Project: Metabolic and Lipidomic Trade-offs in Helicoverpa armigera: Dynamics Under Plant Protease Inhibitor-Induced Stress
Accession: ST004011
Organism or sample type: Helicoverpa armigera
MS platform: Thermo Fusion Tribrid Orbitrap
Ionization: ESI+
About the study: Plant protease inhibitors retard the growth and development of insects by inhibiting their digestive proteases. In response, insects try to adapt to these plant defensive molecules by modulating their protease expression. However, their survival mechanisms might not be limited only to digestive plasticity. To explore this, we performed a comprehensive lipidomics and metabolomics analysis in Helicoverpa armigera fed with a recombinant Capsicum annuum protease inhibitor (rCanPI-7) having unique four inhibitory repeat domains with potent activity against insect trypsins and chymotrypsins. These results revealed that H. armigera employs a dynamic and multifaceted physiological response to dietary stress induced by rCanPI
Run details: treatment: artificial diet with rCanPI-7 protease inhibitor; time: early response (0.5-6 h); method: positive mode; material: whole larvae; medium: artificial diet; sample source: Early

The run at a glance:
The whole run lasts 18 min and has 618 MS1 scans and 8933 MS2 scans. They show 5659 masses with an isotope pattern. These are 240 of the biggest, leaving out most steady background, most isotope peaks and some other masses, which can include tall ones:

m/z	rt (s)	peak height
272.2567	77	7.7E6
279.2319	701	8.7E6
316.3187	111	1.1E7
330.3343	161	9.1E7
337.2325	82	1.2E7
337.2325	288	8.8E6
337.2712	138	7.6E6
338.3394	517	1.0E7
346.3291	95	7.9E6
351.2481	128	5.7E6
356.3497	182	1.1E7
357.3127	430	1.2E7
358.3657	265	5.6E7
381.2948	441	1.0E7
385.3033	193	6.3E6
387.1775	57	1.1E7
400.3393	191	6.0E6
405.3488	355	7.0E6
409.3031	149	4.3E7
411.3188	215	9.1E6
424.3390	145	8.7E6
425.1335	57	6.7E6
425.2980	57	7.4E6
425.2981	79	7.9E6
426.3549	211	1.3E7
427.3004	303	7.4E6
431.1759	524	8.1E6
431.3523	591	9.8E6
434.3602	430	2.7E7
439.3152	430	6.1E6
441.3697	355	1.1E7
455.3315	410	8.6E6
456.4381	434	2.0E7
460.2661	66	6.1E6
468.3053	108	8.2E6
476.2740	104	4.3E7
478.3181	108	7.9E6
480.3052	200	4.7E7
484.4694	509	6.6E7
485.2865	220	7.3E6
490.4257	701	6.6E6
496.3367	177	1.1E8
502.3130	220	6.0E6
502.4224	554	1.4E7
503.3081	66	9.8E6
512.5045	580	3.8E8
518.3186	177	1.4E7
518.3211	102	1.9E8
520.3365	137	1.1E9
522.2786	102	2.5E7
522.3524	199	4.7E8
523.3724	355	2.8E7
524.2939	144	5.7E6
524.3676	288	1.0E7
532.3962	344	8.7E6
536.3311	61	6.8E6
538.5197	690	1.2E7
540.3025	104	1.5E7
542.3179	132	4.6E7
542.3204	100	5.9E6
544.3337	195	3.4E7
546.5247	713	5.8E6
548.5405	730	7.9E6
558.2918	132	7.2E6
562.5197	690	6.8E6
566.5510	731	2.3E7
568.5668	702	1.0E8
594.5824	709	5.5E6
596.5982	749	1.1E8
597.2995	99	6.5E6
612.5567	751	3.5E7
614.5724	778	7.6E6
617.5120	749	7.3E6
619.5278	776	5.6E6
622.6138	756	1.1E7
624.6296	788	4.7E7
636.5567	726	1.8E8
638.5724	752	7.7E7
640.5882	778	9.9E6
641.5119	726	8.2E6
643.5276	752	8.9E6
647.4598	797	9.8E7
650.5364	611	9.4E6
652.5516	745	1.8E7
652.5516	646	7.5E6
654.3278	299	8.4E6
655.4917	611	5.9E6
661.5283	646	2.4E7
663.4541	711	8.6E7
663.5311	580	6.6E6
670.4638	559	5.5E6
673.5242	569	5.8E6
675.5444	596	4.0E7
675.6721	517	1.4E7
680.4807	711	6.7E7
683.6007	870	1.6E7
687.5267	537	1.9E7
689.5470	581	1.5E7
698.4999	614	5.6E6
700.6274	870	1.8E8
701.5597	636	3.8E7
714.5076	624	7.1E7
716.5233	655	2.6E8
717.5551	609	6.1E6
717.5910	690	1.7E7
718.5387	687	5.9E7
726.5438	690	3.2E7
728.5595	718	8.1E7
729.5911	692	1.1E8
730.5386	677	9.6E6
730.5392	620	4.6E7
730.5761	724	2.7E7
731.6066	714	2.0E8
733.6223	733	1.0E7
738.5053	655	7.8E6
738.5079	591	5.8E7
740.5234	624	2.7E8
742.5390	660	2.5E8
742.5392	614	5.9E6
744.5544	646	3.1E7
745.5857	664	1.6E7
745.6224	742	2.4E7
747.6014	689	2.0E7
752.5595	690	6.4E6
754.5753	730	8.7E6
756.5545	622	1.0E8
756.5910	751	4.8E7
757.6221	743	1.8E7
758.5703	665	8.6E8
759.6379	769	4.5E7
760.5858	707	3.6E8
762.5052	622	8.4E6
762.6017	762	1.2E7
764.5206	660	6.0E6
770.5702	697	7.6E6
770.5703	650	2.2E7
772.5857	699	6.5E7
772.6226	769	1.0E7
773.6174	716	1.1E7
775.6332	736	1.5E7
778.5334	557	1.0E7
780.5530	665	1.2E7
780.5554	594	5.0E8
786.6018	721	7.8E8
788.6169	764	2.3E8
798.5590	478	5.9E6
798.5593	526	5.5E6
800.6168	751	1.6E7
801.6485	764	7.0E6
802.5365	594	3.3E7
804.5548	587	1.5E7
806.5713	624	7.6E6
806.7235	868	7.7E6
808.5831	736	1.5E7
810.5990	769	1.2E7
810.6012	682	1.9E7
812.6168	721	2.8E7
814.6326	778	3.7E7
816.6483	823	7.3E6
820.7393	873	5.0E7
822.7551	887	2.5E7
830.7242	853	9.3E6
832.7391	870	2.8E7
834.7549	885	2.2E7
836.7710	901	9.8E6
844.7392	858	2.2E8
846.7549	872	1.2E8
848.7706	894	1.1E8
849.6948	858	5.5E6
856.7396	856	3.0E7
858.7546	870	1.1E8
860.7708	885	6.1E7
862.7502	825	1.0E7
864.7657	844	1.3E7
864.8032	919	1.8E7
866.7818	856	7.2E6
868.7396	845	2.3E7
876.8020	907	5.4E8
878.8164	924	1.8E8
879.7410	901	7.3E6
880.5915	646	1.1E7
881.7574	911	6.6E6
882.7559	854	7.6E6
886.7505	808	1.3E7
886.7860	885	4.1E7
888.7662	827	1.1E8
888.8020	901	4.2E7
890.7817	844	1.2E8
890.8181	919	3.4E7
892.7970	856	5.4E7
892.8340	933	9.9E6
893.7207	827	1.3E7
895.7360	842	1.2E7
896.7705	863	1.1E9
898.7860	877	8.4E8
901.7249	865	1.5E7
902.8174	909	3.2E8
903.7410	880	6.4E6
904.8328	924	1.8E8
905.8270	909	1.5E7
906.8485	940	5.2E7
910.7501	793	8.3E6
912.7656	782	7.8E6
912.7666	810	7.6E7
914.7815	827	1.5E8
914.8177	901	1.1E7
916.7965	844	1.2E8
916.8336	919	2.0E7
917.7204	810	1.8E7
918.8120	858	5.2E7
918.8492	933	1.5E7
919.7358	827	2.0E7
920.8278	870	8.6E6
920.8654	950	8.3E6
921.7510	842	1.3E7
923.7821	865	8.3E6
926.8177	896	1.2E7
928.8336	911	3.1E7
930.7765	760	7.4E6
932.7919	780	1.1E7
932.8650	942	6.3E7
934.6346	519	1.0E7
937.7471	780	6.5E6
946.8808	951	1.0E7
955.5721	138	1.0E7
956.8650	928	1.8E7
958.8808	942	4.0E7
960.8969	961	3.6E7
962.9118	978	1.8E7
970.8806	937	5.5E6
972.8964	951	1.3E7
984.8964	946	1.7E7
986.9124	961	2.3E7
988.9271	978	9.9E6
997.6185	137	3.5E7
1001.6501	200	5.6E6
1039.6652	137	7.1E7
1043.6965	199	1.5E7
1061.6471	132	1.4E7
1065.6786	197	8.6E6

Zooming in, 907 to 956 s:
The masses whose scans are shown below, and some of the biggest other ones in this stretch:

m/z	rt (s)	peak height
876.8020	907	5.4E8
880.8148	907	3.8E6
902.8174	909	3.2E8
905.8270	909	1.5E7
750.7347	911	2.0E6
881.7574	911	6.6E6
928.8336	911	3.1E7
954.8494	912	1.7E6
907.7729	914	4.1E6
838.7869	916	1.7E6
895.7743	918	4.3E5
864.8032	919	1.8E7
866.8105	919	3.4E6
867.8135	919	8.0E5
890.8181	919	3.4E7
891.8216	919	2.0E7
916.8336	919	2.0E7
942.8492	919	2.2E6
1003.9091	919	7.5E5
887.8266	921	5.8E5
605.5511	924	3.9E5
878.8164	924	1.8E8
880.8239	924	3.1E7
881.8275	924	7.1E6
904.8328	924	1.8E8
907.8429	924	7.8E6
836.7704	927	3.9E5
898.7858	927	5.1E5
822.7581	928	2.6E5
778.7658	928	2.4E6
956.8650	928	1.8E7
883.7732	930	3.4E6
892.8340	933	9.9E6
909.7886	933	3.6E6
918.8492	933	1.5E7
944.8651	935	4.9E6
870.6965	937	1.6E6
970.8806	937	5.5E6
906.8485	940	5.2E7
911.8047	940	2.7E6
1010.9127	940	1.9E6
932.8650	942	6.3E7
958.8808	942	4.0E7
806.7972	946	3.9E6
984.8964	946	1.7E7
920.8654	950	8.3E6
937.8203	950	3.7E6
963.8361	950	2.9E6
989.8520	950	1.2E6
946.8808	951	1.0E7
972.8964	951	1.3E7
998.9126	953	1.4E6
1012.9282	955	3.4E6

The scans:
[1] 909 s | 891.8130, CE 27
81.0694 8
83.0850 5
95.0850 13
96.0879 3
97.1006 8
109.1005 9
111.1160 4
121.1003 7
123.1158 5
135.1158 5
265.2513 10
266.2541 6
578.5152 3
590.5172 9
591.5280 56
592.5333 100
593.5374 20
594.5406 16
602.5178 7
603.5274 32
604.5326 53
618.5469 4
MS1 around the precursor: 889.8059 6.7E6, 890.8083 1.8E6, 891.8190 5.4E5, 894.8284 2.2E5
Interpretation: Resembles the [M+NH4]+ spectrum of TG 51:2 (m/z 862.7858); the precursor differs by +CH3N. 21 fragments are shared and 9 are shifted. Formula C55H103NO6, [M+NH4]+. The formula is firmer than the structure.
Peaks:
  95.0850 = C7H11+
  97.1006 = C7H13+
  109.1005 = C8H13+
  111.1160 = C8H15+
  121.1003 = C9H13+
  123.1158 = C9H15+
  135.1158 = C10H15+
  265.2513 = C18H33O+
  578.5152 = C36H68NO4+
  618.5469 = C39H72NO4+

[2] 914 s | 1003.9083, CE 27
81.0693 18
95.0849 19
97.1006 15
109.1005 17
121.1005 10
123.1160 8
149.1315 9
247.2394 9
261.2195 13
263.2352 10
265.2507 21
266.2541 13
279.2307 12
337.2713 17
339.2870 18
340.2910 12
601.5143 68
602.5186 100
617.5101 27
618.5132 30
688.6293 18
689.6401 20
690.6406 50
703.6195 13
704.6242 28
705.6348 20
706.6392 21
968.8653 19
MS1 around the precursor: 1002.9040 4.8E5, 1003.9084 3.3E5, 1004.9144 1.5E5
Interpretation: Mass differences fit H2O + NH3 to 968.8653. Small ions: 149.1315 C11H17+, 123.1160 C9H15+, 121.1005 C9H13+, 109.1005 C8H13+, 97.1006 C7H13+, 95.0849 C7H11+, 81.0693 C6H9+. No formula scored well. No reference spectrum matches.

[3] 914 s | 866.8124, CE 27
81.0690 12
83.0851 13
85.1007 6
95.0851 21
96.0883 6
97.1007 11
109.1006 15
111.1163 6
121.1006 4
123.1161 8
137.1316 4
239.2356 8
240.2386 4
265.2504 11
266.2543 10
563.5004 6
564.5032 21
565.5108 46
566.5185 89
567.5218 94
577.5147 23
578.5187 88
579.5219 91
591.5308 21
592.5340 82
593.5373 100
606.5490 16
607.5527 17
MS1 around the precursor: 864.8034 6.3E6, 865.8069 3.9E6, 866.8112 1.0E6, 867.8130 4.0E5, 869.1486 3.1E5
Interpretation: The ion is best explained as C54H108NO6+.
Peaks:
  81.0690 = C6H9+
  83.0851 = C6H11+
  85.1007 = C6H13+
  95.0851 = C7H11+
  97.1007 = C7H13+
  109.1006 = C8H13+
  111.1163 = C8H15+
  121.1006 = C9H13+
  123.1161 = C9H15+
  137.1316 = C10H17+
  239.2356 = C16H31O+
  265.2504 = C18H33O+

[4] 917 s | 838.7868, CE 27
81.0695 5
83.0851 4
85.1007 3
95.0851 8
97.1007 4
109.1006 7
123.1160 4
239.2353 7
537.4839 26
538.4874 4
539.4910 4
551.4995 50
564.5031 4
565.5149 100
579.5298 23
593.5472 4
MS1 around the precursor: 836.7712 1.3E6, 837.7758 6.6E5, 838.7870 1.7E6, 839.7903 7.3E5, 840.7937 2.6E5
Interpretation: Lipid: TG 49:0 (C52H100O6, [M+NH4]+).
Peaks:
  81.0695 = C6H9+
  83.0851 = C6H11+
  95.0851 = C7H11+
  109.1006 = C8H13+
  239.2353 = C16H31O+
  537.4839 = C34H65O4+
  551.4995 = C35H67O4+
  565.5149 = C36H69O4+
  579.5298 = C37H71O4+

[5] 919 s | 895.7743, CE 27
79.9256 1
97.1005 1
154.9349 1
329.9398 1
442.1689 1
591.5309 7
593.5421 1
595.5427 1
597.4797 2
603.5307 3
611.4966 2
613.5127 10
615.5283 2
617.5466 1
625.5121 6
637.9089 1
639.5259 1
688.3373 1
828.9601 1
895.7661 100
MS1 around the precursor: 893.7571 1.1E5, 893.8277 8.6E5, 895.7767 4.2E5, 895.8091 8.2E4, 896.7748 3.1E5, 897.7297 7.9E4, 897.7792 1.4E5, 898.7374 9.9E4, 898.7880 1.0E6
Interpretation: Tentative composition C56H104NaO6+.
Peaks:
  97.1005 = C7H13+
  597.4797 = C37H66NaO4+
  611.4966 = C38H68NaO4+
  625.5121 = C39H70NaO4+
  639.5259 = C40H72NaO4+
  895.7661 = precursor

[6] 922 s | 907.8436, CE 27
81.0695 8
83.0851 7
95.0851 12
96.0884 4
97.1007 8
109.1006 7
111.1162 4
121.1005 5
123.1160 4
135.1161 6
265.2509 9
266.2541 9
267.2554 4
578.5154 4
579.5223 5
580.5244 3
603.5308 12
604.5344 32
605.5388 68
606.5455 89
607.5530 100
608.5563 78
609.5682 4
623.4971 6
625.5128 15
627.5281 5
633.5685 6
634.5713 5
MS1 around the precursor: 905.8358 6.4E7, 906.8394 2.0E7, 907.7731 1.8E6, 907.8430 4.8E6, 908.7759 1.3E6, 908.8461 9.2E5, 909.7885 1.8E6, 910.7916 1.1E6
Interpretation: Composition C56H111N2O6+; not identified further. This ion alone may not settle the call. Estimated probability 0.97.
Peaks:
  81.0695 = C6H9+
  83.0851 = C6H11+
  95.0851 = C7H11+
  97.1007 = C7H13+
  109.1006 = C8H13+
  111.1162 = C8H15+
  121.1005 = C9H13+
  135.1161 = C10H15+
  265.2509 = C18H33O+
  578.5154 = C36H68NO4+
  603.5308 = C34H71N2O6+
  605.5388 = C34H73N2O6+
  606.5455 = C38H72NO4+
  608.5563 = C38H74NO4+
  625.5128 = C36H69N2O6+
  627.5281 = C36H71N2O6+
  634.5713 = C40H76NO4+

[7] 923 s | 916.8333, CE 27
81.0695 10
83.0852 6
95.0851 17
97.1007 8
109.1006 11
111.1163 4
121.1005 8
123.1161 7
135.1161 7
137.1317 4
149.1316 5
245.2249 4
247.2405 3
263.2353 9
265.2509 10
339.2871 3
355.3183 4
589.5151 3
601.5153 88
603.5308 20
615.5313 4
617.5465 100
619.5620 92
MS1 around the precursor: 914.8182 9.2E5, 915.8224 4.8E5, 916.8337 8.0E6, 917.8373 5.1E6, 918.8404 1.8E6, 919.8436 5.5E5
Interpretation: Lipid: TG 55:3 (C58H106O6, [M+NH4]+). Sum composition; the individual chains are not resolved.
Peaks:
  81.0695 = C6H9+
  83.0852 = C6H11+
  95.0851 = C7H11+
  97.1007 = C7H13+
  109.1006 = C8H13+
  111.1163 = C8H15+
  121.1005 = C9H13+
  123.1161 = C9H15+
  135.1161 = C10H15+
  149.1316 = C11H17+
  263.2353 = C18H31O+
  265.2509 = C18H33O+
  601.5153 = C39H69O4+
  603.5308 = C39H71O4+
  615.5313 = C40H71O4+
  617.5465 = C40H73O4+
  619.5620 = C40H75O4+

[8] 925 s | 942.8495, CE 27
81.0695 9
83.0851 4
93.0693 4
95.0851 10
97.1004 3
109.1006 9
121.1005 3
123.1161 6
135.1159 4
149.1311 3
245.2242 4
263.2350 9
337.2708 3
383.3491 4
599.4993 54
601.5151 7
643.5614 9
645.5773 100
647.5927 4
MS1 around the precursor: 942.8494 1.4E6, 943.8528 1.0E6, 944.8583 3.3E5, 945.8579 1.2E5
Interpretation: [M+NH4]+ of TG 57:4, C60H108O6 (rule-based lipid annotation). Only the total of carbons and double bonds is known.
Peaks:
  81.0695 = C6H9+
  95.0851 = C7H11+
  109.1006 = C8H13+
  123.1161 = C9H15+
  263.2350 = C18H31O+
  599.4993 = C39H67O4+
  601.5151 = C39H69O4+
  643.5614 = C42H75O4+
  645.5773 = C42H77O4+

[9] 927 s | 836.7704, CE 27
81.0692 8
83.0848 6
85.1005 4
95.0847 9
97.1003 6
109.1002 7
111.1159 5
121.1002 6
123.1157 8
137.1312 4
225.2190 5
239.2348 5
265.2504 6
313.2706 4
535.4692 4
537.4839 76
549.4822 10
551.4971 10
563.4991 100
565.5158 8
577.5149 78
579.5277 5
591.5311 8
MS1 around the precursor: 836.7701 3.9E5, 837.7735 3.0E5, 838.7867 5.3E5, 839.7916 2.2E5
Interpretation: [M+NH4]+ of TG 49:1, C52H98O6 (rule-based lipid annotation).
Peaks:
  81.0692 = C6H9+
  83.0848 = C6H11+
  95.0847 = C7H11+
  97.1003 = C7H13+
  109.1002 = C8H13+
  111.1159 = C8H15+
  121.1002 = C9H13+
  123.1157 = C9H15+
  225.2190 = C15H29O+
  239.2348 = C16H31O+
  265.2504 = C18H33O+
  537.4839 = C34H65O4+
  549.4822 = C35H65O4+
  551.4971 = C35H67O4+
  563.4991 = C36H67O4+
  565.5158 = C36H69O4+
  577.5149 = C37H69O4+
  579.5277 = C37H71O4+
  591.5311 = C38H71O4+

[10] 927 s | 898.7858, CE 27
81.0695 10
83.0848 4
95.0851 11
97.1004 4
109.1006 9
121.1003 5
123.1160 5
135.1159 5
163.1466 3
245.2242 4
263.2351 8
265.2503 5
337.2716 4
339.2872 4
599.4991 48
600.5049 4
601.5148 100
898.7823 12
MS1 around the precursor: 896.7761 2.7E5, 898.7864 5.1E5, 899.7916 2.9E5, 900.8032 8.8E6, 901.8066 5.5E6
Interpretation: C57H104NO6+; most likely C57H100O6 as [M+NH4]+. No structure assigned. Estimated probability 0.96. Likely class: Glycerolipids.
Peaks:
  81.0695 = C6H9+
  95.0851 = C7H11+
  97.1004 = C7H13+
  109.1006 = C8H13+
  121.1003 = C9H13+
  123.1160 = C9H15+
  135.1159 = C10H15+
  263.2351 = C18H31O+
  265.2503 = C18H33O+
  599.4991 = C39H67O4+
  601.5148 = C39H69O4+
  898.7823 = precursor

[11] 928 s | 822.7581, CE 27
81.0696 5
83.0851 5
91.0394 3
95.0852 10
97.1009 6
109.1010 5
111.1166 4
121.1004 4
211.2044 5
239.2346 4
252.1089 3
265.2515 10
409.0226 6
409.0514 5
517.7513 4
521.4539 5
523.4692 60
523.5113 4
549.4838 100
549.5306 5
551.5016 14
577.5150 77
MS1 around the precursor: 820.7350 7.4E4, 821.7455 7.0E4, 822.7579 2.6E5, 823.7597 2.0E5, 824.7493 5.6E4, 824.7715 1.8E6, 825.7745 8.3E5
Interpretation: [M+NH4]+ of TG 48:1, C51H96O6 (rule-based lipid annotation). Only the total of carbons and double bonds is known.
Peaks:
  81.0696 = C6H9+
  83.0851 = C6H11+
  95.0852 = C7H11+
  97.1009 = C7H13+
  109.1010 = C8H13+
  211.2044 = C14H27O+
  239.2346 = C16H31O+
  265.2515 = C18H33O+
  521.4539 = C33H61O4+
  523.4692 = C33H63O4+
  549.4838 = C35H65O4+
  551.5016 = C35H67O4+
  577.5150 = C37H69O4+

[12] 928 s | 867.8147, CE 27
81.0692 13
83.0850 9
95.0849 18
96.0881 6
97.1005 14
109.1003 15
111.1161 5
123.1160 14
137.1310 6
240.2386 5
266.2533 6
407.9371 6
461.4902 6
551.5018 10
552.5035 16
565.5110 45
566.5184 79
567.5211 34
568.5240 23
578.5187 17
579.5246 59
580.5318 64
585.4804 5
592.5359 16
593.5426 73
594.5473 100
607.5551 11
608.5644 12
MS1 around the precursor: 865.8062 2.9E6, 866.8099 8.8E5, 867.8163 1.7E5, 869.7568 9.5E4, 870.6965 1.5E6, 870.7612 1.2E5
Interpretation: Formula only (level 4): C53H103NO6, [M+NH4]+.
Peaks:
  81.0692 = C6H9+
  83.0850 = C6H11+
  95.0849 = C7H11+
  97.1005 = C7H13+
  109.1003 = C8H13+
  111.1161 = C8H15+
  123.1160 = C9H15+
  137.1310 = C10H17+
  551.5018 = C35H67O4+
  565.5110 = C36H69O4+
  585.4804 = C33H65N2O6+
  593.5426 = C38H73O4+
  594.5473 = C37H72NO4+

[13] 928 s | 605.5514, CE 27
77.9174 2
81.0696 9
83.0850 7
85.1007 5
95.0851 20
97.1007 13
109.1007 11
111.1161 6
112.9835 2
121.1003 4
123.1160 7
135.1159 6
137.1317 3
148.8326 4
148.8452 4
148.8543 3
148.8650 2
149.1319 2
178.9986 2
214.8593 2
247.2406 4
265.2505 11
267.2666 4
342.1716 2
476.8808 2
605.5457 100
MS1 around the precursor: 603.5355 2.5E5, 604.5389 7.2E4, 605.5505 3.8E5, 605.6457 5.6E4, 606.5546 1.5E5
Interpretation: C39H73O4+; most likely C39H74O5 as [M+H-H2O]+. No structure assigned. Estimated probability 0.94.
Peaks:
  81.0696 = C6H9+
  83.0850 = C6H11+
  85.1007 = C6H13+
  95.0851 = C7H11+
  97.1007 = C7H13+
  109.1007 = C8H13+
  111.1161 = C8H15+
  121.1003 = C9H13+
  123.1160 = C9H15+
  135.1159 = C10H15+
  137.1317 = C10H17+
  149.1319 = C11H17+
  247.2406 = C18H31+
  265.2505 = C18H33O+
  267.2666 = C18H35O+
  605.5457 = precursor

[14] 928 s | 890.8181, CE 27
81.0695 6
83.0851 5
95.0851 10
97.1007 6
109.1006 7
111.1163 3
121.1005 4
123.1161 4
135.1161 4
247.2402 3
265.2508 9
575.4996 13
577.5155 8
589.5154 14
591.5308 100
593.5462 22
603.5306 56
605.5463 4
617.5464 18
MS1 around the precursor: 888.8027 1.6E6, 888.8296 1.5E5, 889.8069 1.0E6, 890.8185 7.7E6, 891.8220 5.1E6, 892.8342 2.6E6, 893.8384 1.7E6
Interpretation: triacylglycerol; TG 53:2; C56H104O6; [M+NH4]+. Only the total of carbons and double bonds is known.
Peaks:
  81.0695 = C6H9+
  83.0851 = C6H11+
  95.0851 = C7H11+
  97.1007 = C7H13+
  109.1006 = C8H13+
  135.1161 = C10H15+
  265.2508 = C18H33O+
  575.4996 = C37H67O4+
  577.5155 = C37H69O4+
  589.5154 = C38H69O4+
  591.5308 = C38H71O4+
  593.5462 = C38H73O4+
  603.5306 = C39H71O4+
  605.5463 = C39H73O4+
  617.5464 = C40H73O4+

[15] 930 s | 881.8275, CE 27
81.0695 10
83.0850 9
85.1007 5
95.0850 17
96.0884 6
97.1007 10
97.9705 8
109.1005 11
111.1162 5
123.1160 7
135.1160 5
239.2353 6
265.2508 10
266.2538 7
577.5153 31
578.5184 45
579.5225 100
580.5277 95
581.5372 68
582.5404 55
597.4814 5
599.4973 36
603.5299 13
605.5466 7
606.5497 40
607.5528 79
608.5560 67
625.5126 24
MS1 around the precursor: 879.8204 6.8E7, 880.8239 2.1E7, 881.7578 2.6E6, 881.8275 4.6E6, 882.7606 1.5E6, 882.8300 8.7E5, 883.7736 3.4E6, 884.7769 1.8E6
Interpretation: Composition C54H109N2O6+; not identified further. This ion alone may not settle the call. Estimated probability 0.97.
Peaks:
  81.0695 = C6H9+
  83.0850 = C6H11+
  85.1007 = C6H13+
  95.0850 = C7H11+
  97.1007 = C7H13+
  109.1005 = C8H13+
  111.1162 = C8H15+
  123.1160 = C9H15+
  135.1160 = C10H15+
  239.2353 = C16H31O+
  265.2508 = C18H33O+
  577.5153 = C32H69N2O6+
  580.5277 = C36H70NO4+
  582.5404 = C36H72NO4+
  599.4973 = C34H67N2O6+
  603.5299 = C34H71N2O6+
  605.5466 = C34H73N2O6+
  608.5560 = C38H74NO4+

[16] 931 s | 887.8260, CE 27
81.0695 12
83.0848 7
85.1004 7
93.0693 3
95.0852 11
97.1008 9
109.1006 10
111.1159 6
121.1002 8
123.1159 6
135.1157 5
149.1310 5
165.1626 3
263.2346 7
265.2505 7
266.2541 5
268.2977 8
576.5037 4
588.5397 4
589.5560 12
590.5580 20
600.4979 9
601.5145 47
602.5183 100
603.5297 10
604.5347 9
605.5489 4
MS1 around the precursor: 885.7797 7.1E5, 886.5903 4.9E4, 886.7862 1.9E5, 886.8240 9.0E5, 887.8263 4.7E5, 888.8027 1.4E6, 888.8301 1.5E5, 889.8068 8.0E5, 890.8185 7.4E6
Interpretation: Tentative composition C57H108NO5+.

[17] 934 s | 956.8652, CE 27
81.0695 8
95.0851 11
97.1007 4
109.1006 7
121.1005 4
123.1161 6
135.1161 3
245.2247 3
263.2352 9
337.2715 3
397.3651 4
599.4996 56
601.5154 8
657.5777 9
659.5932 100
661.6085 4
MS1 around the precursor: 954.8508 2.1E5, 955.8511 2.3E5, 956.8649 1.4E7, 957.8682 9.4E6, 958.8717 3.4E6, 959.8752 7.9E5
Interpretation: Level 3: TG 58:4 | C61H110O6 | [M+NH4]+.
Peaks:
  81.0695 = C6H9+
  95.0851 = C7H11+
  109.1006 = C8H13+
  123.1161 = C9H15+
  263.2352 = C18H31O+
  599.4996 = C39H67O4+
  601.5154 = C39H69O4+
  657.5777 = C43H77O4+
  659.5932 = C43H79O4+

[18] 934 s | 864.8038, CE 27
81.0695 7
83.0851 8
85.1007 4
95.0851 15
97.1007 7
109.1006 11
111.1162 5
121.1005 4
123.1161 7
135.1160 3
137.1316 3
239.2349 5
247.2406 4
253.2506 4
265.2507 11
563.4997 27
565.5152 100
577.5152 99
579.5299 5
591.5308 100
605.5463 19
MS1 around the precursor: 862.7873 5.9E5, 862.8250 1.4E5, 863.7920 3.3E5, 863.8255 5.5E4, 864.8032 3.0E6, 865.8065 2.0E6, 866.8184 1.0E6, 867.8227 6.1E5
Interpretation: triacylglycerol; TG 51:1; C54H102O6; [M+NH4]+. Only the total of carbons and double bonds is known.
Peaks:
  81.0695 = C6H9+
  83.0851 = C6H11+
  85.1007 = C6H13+
  95.0851 = C7H11+
  97.1007 = C7H13+
  109.1006 = C8H13+
  111.1162 = C8H15+
  121.1005 = C9H13+
  123.1161 = C9H15+
  239.2349 = C16H31O+
  253.2506 = C17H33O+
  265.2507 = C18H33O+
  563.4997 = C36H67O4+
  565.5152 = C36H69O4+
  577.5152 = C37H69O4+
  579.5299 = C37H71O4+
  591.5308 = C38H71O4+
  605.5463 = C39H73O4+

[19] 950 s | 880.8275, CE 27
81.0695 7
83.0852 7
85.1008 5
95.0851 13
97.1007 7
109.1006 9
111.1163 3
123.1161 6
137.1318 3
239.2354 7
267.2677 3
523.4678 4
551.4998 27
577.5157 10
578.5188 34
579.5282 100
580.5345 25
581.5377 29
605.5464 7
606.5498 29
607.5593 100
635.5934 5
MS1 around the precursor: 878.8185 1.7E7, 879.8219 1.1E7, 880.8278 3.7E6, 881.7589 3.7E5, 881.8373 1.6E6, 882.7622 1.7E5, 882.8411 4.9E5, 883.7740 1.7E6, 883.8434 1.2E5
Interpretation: The ion is best explained as C55H110NO6+.
Peaks:
  81.0695 = C6H9+
  83.0852 = C6H11+
  85.1008 = C6H13+
  95.0851 = C7H11+
  97.1007 = C7H13+
  109.1006 = C8H13+
  123.1161 = C9H15+
  239.2354 = C16H31O+
  551.4998 = C35H67O4+
  579.5282 = C37H71O4+
  607.5593 = C39H75O4+
  635.5934 = C41H79O4+

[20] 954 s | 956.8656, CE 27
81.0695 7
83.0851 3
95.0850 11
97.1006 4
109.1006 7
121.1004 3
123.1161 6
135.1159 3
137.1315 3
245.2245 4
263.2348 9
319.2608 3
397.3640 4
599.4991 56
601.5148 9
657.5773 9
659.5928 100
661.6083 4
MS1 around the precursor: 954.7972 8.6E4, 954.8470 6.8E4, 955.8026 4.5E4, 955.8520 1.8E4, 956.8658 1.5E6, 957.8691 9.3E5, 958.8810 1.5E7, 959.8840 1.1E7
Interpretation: Lipid: TG 58:4 (C61H110O6, [M+NH4]+). Sum composition; the individual chains are not resolved.
Peaks:
  81.0695 = C6H9+
  95.0850 = C7H11+
  97.1006 = C7H13+
  109.1006 = C8H13+
  123.1161 = C9H15+
  263.2348 = C18H31O+
  397.3640 = C25H49O3+
  599.4991 = C39H67O4+
  601.5148 = C39H69O4+
  657.5773 = C43H77O4+
  659.5928 = C43H79O4+

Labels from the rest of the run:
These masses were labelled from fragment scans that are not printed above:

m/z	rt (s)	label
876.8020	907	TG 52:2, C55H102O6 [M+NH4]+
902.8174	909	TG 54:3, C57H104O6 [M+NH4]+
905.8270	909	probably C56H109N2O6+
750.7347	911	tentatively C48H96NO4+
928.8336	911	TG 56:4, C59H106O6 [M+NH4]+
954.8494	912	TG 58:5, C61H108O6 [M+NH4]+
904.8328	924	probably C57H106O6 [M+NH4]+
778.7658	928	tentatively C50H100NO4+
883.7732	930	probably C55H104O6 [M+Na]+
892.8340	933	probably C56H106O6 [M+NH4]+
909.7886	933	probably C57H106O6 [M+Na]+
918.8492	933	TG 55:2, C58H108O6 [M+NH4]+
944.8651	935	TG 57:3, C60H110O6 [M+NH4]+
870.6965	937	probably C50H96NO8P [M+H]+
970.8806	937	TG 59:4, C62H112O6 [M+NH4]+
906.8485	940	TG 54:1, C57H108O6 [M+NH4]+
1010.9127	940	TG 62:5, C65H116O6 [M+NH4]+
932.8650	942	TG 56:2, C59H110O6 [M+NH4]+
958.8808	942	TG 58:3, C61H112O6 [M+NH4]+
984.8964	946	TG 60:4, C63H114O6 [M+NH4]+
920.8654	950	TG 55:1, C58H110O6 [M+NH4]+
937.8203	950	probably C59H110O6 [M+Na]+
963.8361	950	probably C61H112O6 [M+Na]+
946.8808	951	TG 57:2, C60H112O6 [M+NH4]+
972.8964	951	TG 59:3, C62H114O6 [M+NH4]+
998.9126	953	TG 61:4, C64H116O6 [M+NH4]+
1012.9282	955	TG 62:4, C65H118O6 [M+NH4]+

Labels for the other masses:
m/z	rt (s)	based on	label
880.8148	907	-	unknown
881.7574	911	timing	probably [M+Na]+ of the molecule that gives 876.8020 (TG 52:2)
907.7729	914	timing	probably [M+Na]+ of the molecule that gives 902.8174 (TG 54:3)
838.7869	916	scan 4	TG 49:0, C52H100O6 [M+NH4]+
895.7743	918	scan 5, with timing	probably [M+Na]+ of the molecule that gives 890.8181 (TG 53:2)
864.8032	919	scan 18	TG 51:1, C54H102O6 [M+NH4]+
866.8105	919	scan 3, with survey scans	probably an isotope peak of 864.8032, and not the ion that its scan alone suggests
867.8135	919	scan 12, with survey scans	probably an isotope peak of 864.8032, and not the ion that its scan alone suggests
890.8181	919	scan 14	TG 53:2, C56H104O6 [M+NH4]+
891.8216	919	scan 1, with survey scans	probably an isotope peak of 890.8181, and not the ion that its scan alone suggests
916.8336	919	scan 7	TG 55:3, C58H106O6 [M+NH4]+
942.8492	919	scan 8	TG 57:4, C60H108O6 [M+NH4]+
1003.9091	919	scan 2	unknown
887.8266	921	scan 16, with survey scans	probably an isotope peak of 886.8239
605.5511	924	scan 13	probably C39H74O5 [M+H-H2O]+
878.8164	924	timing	probably [M+NH4]+ of the molecule that gives 883.7732 (C55H104O6)
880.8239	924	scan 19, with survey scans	probably an isotope peak of 878.8164, and not the ion that its scan alone suggests
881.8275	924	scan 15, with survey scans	probably an isotope peak of 878.8164, and not the ion that its scan alone suggests
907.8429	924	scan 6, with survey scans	probably an isotope peak of 904.8328, and not the ion that its scan alone suggests
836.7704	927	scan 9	TG 49:1, C52H98O6 [M+NH4]+
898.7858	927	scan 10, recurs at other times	probably C57H100O6 [M+NH4]+ (perhaps background, or a peak's tail)
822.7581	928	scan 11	TG 48:1, C51H96O6 [M+NH4]+
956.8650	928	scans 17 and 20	TG 58:4, C61H110O6 [M+NH4]+
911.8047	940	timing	probably [M+Na]+ of the molecule that gives 906.8485 (TG 54:1)
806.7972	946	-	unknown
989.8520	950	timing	probably [M+Na]+ of the molecule that gives 984.8964 (TG 60:4)

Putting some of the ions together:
- At 907 s, 2 masses probably come from one molecule, TG 52:2 (C55H102O6): 876.8020 [M+NH4]+ and 881.7574 [M+Na]+.
- At 909 s, 2 masses probably come from one molecule, TG 54:3 (C57H104O6): 902.8174 [M+NH4]+ and 907.7729 [M+Na]+.
- At 919 s, 2 masses probably come from one molecule, TG 53:2 (C56H104O6): 890.8181 [M+NH4]+ and 895.7743 [M+Na]+.
- At 930 s, 2 masses probably come from one molecule, C55H104O6: 883.7732 [M+Na]+ and 878.8164 [M+NH4]+.
- At 940 s, 2 masses probably come from one molecule, TG 54:1 (C57H108O6): 906.8485 [M+NH4]+ and 911.8047 [M+Na]+.
- At 946 s, 2 masses probably come from one molecule, TG 60:4 (C63H114O6): 984.8964 [M+NH4]+ and 989.8520 [M+Na]+.